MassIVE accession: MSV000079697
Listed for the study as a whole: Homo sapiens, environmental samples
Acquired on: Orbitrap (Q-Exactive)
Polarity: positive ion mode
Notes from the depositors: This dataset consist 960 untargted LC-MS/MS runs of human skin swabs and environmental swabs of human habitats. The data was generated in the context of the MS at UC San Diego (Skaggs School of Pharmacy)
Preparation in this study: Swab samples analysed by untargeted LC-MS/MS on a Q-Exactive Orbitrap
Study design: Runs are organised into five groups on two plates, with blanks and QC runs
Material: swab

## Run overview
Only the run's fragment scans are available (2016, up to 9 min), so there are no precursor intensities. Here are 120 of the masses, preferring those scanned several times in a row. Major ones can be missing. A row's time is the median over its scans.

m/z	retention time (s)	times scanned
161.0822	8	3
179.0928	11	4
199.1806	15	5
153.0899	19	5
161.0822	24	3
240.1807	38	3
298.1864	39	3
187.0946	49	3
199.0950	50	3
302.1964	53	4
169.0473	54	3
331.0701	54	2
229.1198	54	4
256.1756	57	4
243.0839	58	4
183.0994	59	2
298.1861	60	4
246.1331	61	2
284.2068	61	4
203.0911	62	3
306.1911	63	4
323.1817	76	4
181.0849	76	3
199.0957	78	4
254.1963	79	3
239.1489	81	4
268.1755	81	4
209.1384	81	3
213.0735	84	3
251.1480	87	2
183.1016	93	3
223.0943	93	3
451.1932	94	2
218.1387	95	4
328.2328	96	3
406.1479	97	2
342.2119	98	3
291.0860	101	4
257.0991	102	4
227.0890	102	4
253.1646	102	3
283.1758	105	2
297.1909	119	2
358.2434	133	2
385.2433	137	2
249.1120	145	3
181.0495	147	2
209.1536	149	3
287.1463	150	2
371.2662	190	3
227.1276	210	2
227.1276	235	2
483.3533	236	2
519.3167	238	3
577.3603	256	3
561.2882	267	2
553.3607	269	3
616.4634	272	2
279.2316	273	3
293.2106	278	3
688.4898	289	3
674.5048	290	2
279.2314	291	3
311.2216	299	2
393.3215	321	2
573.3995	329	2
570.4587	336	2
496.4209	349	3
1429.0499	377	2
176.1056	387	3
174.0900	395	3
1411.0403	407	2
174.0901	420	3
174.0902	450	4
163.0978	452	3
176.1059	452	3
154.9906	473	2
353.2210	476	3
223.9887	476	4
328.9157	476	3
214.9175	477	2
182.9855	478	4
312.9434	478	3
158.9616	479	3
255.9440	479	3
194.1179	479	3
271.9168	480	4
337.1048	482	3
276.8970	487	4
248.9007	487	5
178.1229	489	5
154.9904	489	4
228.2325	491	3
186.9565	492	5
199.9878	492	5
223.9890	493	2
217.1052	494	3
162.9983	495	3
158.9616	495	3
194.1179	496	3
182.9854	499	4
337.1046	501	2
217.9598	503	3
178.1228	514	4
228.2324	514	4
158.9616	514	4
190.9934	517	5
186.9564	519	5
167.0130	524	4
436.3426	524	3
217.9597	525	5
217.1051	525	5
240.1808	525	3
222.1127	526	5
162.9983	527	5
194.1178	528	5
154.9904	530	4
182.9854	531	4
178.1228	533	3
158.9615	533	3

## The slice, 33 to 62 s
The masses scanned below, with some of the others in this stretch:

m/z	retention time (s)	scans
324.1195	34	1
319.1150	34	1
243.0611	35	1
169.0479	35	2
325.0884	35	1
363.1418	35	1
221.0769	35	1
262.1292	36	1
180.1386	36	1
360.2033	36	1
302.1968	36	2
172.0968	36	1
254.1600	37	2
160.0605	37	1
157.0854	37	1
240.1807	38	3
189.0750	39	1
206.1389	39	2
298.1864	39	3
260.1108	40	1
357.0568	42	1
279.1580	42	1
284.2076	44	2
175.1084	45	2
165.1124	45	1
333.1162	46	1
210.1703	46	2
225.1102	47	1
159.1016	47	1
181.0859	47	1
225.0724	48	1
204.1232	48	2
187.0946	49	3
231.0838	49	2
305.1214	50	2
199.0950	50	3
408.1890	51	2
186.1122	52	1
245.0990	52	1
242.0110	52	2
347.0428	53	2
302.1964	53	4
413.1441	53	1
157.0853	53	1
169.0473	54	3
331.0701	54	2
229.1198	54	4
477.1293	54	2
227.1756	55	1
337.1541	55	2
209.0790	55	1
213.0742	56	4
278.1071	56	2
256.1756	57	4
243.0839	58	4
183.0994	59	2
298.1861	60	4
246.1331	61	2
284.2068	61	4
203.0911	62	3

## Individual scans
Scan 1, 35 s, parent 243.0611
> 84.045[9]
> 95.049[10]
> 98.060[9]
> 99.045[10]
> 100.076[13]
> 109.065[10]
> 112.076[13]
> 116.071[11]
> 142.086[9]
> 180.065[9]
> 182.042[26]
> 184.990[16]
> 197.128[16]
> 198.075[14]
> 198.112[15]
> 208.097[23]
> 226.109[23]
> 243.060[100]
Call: Low-mass fragments fit 116.071 C5H10NO2+, 112.076 C6H10NO+, 100.076 C5H10NO+, 99.045 C5H7O2+, 98.060 C5H8NO+, 84.045 C4H6NO+. No formula scored well. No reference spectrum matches.

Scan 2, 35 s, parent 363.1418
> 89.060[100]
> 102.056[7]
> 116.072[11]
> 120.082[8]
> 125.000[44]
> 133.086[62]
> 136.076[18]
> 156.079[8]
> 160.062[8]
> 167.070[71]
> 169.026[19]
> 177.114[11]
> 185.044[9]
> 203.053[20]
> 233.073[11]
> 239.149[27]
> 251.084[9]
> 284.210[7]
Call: Ion C12H28O10P+, likely [M+H]+ of C12H27O10P; structure open. Likely class: Organic phosphoric acids and derivatives.
Assigned peaks: 89.060 = C4H9O2+ | 125.000 = C2H6O4P+ | 167.070 = C9H11O3+ | 169.026 = C4H10O5P+ | 185.044 = C8H9O5+ | 239.149 = C10H23O6+
Ranked candidates for C12H27O10P [M+H]+: hexaethylene glycol monophosphate, O=P(O)(O)OCCOCCOCCOCCOCCOCCO (45%) | bis[2-[2-(2-hydroxyethoxy)ethoxy]ethyl] hydrogen phosphate, O=P(O)(OCCOCCOCCO)OCCOCCOCCO (4%) | not listed (51%)

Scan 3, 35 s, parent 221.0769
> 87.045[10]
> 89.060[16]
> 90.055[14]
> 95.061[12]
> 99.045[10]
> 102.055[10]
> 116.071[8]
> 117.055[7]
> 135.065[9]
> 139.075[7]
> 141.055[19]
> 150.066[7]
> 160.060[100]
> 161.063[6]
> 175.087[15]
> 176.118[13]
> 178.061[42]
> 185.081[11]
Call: Low-mass fragments fit 117.055 C5H9O3+, 116.071 C5H10NO2+, 102.055 C4H8NO2+, 99.045 C5H7O2+, 90.055 C3H8NO2+, 89.060 C4H9O2+, 87.045 C4H7O2+. No formula scored well. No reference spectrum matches.

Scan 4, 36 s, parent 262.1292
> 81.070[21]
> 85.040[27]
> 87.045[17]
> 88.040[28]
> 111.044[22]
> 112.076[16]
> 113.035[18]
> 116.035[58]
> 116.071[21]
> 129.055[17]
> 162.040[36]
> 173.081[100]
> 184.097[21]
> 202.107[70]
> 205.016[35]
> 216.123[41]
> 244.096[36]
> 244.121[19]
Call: Precursor loses C6H10O4 to 116.071. Ranked ion formulas (unconfirmed): C11H20NO6+ 0.82. Top candidate: [M+H]+ of C11H19NO6. Assuming C11H20NO6+: fragments: 216.123 C10H18NO4+, 202.107 C9H16NO4+, 184.097 C9H14NO3+, 173.081 C8H13O4+, 162.040 C5H8NO5+, 129.055 C6H9O3+, 116.071 C5H10NO2+, 116.035 C4H6NO3+, 112.076 C6H10NO+, 111.044 C6H7O2+, 88.040 C3H6NO2+, 87.045 C4H7O2+, 81.070 C6H9+. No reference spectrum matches.

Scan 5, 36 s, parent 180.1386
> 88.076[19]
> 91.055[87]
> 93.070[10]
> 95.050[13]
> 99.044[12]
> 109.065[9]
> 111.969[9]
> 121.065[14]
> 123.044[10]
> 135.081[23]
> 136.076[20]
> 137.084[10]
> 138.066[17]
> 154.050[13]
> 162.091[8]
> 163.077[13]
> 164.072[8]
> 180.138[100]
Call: Tentative composition C11H18NO+.
Assigned peaks: 88.076 = C4H10NO+ (C7H8 lost) | 91.055 = C7H7+ (C4H11NO lost) | 93.070 = C7H9+ (C4H9NO lost) | 95.050 = C6H7O+ (C5H11N lost) | 109.065 = C7H9O+ (C4H9N lost) | 121.065 = C8H9O+ (C3H9N lost) | 135.081 = C9H11O+ (C2H7N lost) | 136.076 = C8H10NO+ (C3H8 lost) | 137.084 = C8H11NO+• | 180.138 = precursor

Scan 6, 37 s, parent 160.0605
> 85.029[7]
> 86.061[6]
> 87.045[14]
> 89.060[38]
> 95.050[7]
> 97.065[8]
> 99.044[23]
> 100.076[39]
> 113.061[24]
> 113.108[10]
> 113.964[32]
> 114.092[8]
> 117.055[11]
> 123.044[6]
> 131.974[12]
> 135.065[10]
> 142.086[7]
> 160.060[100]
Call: Tentative composition C6H10NO4+. This spectrum alone may not be enough to confirm it.

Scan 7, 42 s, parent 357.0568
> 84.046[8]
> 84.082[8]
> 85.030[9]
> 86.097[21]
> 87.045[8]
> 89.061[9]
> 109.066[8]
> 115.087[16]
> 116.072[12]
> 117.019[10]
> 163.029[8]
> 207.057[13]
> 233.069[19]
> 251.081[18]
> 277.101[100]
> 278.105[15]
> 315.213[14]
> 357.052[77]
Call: Precursor loses SO3 to 277.101. Low-mass fragments fit 115.087 C5H11N2O+, 86.097 C5H12N+. Ranked ion formulas (unconfirmed): C14H17N2O5S2+ 0.23. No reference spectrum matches.

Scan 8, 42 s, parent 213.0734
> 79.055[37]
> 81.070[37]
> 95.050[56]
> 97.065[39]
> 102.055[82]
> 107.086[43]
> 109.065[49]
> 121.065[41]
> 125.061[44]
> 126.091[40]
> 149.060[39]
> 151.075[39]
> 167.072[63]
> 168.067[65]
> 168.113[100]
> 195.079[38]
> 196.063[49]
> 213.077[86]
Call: Low-mass fragments fit 102.055 C4H8NO2+, 97.065 C6H9O+, 81.070 C6H9+. No formula scored well. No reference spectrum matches.

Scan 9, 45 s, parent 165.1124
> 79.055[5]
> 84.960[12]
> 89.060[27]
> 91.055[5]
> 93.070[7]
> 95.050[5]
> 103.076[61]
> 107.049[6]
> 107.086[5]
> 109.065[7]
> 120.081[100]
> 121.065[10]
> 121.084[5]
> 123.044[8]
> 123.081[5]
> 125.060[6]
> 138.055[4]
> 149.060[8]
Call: Low-mass fragments fit 120.081 C8H10N+, 103.076 C5H11O2+, 89.060 C4H9O2+. No formula scored well. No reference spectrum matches.

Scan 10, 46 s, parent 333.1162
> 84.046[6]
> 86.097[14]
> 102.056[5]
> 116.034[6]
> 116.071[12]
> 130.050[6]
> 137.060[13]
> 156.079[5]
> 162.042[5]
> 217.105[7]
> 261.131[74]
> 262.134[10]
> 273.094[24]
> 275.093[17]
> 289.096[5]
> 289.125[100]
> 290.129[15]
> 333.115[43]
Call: Low-mass fragments fit 130.050 C5H8NO3+, 116.071 C5H10NO2+, 116.034 C4H6NO3+, 86.097 C5H12N+. No formula scored well. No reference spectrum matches.

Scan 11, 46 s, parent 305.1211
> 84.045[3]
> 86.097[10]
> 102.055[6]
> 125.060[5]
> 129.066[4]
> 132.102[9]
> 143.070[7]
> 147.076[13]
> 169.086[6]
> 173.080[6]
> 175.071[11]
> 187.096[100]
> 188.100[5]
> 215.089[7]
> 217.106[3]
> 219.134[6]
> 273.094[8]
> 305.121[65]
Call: Low-mass fragments fit 147.076 C5H11N2O3+, 102.055 C4H8NO2+, 86.097 C5H12N+. No formula scored well. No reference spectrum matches.

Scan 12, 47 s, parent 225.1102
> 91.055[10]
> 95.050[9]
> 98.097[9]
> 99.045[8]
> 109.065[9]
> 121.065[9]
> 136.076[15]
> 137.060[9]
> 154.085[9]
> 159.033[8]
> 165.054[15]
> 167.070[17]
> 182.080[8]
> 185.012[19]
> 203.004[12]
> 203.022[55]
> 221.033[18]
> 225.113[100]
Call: Low-mass fragments fit 99.045 C5H7O2+. No formula scored well. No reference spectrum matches.

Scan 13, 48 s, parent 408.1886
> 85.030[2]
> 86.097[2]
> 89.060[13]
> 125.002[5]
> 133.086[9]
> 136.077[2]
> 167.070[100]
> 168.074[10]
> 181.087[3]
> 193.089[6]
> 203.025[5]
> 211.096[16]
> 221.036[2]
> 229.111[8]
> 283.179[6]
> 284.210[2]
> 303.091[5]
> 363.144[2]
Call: Tentatively COc1cc(CC(O)CO)cc(OC)c1OC1OC(CO)C(O)C(O)C1O or a related isomer (C17H26O10, [M+NH4]+).
Assigned peaks: 89.060 = C4H9O2+ | 167.070 = C9H11O3+ | 211.096 = C11H15O4+

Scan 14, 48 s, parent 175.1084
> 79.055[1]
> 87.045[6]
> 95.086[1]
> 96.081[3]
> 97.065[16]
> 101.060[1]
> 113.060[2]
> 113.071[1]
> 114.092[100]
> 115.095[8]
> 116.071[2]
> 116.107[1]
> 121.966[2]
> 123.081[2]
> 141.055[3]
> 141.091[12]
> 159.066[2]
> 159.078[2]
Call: Ion C7H15N2O3+, likely [M+H]+ of C7H14N2O3; structure open.
Assigned peaks: 87.045 = C4H7O2+ (C3H8N2O lost) | 97.065 = C6H9O+ (CH6N2O2 lost) | 114.092 = C6H12NO+ (CH3NO2 lost)

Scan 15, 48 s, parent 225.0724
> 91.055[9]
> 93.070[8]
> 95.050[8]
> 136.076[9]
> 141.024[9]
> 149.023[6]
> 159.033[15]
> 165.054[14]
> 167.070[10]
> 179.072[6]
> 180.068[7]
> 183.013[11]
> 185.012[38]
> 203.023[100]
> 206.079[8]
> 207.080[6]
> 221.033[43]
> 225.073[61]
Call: Low-mass fragments fit 95.050 C6H7O+, 93.070 C7H9+. No formula scored well. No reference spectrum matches.

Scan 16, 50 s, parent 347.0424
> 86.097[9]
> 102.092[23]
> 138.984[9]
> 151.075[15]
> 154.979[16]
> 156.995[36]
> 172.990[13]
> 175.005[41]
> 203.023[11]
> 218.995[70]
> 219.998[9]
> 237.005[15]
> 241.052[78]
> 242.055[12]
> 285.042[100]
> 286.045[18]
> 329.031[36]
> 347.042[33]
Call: Low-mass fragments fit 102.092 C5H12NO+, 86.097 C5H12N+. No formula scored well. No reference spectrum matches.

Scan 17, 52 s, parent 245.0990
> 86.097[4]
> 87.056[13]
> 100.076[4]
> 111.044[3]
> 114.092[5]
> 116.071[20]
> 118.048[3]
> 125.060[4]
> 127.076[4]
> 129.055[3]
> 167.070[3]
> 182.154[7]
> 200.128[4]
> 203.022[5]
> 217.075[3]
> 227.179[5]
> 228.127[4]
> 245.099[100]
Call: No formula scored well. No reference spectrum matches.

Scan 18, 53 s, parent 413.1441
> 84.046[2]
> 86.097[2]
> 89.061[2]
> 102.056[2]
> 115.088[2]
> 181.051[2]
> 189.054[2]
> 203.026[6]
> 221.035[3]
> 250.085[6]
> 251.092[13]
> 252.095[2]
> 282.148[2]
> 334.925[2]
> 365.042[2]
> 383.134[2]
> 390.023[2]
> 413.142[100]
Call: Elutes with scan 13, and the two masses fit one molecule, C17H26O10, as [M+NH4]+ there and [M+Na]+ here. Without that clue: Precursor loses CH2O to 383.134, C6H10O5 to 251.092. Low-mass fragments fit 89.061 C4H9O2+. No formula scored well. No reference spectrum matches.

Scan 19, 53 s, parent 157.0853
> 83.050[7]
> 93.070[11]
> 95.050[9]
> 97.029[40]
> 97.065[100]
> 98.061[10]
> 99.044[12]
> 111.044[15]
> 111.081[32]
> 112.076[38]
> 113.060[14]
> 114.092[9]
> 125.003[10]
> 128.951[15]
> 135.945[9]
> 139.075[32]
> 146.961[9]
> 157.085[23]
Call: Tentative composition C8H13O3+. This scan alone may not settle the call.
Assigned peaks: 83.050 = C5H7O+ (C3H6O2 lost) | 93.070 = C7H9+ (CH2O2 + H2O lost) | 95.050 = C6H7O+ (C2H6O2 lost) | 97.029 = C5H5O2+ (C3H8O lost) | 97.065 = C6H9O+ (C2H4O2 lost) | 99.044 = C5H7O2+ (C3H6O lost) | 111.044 = C6H7O2+ (C2H6O lost) | 111.081 = C7H11O+ (CH2O2 lost) | 113.060 = C6H9O2+ (C2H4O lost) | 139.075 = C8H11O2+ (H2O lost) | 157.085 = precursor

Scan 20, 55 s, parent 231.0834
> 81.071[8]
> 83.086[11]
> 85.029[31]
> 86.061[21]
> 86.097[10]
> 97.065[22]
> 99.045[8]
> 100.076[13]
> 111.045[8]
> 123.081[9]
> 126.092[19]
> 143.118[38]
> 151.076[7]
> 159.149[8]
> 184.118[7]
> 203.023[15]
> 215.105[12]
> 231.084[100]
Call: Low-mass fragments fit 81.071 C6H9+. No formula scored well. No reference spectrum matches.

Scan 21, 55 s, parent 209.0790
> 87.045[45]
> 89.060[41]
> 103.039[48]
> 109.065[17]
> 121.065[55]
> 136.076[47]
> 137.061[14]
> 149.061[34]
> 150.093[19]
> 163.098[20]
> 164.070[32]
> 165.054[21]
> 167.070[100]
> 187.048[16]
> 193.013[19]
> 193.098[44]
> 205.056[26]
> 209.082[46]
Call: Ion C11H13O4+, likely [M+H]+ of C11H12O4; structure open.
Assigned peaks: 87.045 = C4H7O2+ | 89.060 = C4H9O2+ | 103.039 = C4H7O3+ | 109.065 = C7H9O+ | 121.065 = C8H9O+ (C3H4O3 lost) | 165.054 = C9H9O3+ (C2H4O lost) | 167.070 = C9H11O3+ (C2H2O lost) | 209.082 = precursor

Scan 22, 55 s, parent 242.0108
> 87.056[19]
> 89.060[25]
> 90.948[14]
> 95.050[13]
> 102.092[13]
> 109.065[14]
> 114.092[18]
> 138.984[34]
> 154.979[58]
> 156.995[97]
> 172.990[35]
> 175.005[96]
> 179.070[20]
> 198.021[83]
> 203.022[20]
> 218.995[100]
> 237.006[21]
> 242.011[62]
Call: Probably not a sample metabolite as such: iron adduct ion, FeC8H12NO4+.

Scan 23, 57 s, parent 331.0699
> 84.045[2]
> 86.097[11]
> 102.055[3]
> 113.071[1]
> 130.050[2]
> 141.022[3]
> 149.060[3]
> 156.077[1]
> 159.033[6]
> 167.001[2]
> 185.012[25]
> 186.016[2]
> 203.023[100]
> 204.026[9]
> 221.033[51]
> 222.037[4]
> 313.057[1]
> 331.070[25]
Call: Precursor loses C6H10O4 to 185.012. Low-mass fragments fit 86.097 C5H12N+. Ranked ion formulas (unconfirmed): C12H16N2O7P+ 0.17; C11H15N4O6S+ 0.09. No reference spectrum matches.

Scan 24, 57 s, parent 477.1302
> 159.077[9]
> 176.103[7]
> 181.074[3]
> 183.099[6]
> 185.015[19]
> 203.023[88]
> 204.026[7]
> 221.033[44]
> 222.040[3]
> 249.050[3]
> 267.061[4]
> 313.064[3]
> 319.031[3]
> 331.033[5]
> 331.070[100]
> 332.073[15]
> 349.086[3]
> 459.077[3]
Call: Likely metal adduct ion. This scan alone may not settle the call.

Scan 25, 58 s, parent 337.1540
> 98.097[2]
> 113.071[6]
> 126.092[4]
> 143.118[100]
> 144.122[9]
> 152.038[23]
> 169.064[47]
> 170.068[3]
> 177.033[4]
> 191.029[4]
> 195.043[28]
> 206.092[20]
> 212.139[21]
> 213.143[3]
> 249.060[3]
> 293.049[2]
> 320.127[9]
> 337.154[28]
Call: Ranked ion formulas (unconfirmed): C12H25N4O5S+ 0.72. Top candidate: [M+H]+ of C12H24N4O5S. Assuming C12H25N4O5S+: peaks explained: 320.127 C12H22N3O5S+, 212.139 C10H18N3O2+, 206.092 C10H12N3O2+, 195.043 C5H11N2O4S+, 169.064 C4H13N2O3S+, 152.038 C4H10NO3S+, 143.118 C7H15N2O+, 126.092 C7H12NO+, 113.071 C5H9N2O+. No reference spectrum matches.

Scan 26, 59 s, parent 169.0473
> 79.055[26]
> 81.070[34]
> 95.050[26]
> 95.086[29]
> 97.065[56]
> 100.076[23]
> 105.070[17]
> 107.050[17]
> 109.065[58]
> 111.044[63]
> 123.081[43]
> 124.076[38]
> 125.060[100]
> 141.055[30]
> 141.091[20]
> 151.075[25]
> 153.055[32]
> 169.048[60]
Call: Ion C6H10NaO4+, likely [M+Na]+ of C6H10O4; structure open.

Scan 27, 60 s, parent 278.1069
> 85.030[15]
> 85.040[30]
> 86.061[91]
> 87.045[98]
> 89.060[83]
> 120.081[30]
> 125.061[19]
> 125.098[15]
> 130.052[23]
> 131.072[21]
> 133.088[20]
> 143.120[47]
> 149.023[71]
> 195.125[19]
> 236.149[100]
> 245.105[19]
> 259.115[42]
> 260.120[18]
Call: Low-mass fragments fit 120.081 C8H10N+, 89.060 C4H9O2+, 87.045 C4H7O2+, 86.061 C4H8NO+, 85.040 C3H5N2O+. No formula scored well. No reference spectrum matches.

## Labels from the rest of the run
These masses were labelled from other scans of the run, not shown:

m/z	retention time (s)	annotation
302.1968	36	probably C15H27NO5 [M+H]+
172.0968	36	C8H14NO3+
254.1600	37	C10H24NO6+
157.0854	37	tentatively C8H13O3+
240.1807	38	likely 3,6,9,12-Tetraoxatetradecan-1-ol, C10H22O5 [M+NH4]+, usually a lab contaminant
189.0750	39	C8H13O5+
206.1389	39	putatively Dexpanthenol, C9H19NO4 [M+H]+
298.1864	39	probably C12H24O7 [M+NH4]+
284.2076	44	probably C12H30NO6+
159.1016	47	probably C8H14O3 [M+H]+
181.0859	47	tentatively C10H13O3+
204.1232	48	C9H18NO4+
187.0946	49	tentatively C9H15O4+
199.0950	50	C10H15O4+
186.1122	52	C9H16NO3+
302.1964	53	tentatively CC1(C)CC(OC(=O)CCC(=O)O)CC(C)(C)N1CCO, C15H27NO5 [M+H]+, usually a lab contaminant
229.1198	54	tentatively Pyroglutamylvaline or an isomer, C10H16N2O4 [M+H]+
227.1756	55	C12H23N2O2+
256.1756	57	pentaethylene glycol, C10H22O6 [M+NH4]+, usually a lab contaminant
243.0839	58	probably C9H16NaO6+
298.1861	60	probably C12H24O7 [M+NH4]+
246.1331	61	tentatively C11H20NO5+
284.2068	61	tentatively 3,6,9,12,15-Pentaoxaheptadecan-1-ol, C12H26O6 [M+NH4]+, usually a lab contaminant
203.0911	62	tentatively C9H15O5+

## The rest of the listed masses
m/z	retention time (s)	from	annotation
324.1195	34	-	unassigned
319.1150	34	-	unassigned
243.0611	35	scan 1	unassigned
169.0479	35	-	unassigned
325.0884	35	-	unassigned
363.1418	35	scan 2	probably C12H27O10P [M+H]+
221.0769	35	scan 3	unassigned
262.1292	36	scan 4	unassigned
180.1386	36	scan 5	tentatively C11H18NO+
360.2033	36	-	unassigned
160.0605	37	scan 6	tentatively C6H10NO4+
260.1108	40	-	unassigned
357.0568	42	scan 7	unassigned
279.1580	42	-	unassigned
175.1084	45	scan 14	probably C7H14N2O3 [M+H]+
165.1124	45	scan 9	unassigned
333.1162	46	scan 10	unassigned
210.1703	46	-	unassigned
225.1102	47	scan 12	unassigned
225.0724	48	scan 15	unassigned
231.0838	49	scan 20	unassigned
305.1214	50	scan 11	unassigned
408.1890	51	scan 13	tentatively COc1cc(CC(O)CO)cc(OC)c1OC1OC(CO)C(O)C(O)C1O or an isomer, C17H26O10 [M+NH4]+
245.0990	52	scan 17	unassigned
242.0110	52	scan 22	probably an iron adduct ion
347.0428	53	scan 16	unassigned
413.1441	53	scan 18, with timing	probably [M+Na]+ of the molecule that gives 408.1890 (tentatively COc1cc(CC(O)CO)cc(OC)c1OC1OC(CO)C(O)C(O)C1O or an isomer)
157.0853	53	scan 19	tentatively C8H13O3+
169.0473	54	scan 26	probably C6H10O4 [M+Na]+
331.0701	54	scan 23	unassigned
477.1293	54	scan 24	probably a metal adduct ion
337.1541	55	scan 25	unassigned
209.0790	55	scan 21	probably C11H12O4 [M+H]+
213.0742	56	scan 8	unassigned
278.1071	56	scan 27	unassigned
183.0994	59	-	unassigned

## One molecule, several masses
- At 51 s, 2 masses probably come from one molecule, tentatively COc1cc(CC(O)CO)cc(OC)c1OC1OC(CO)C(O)C(O)C1O or an isomer (C17H26O10): 408.1890 [M+NH4]+ and 413.1441 [M+Na]+.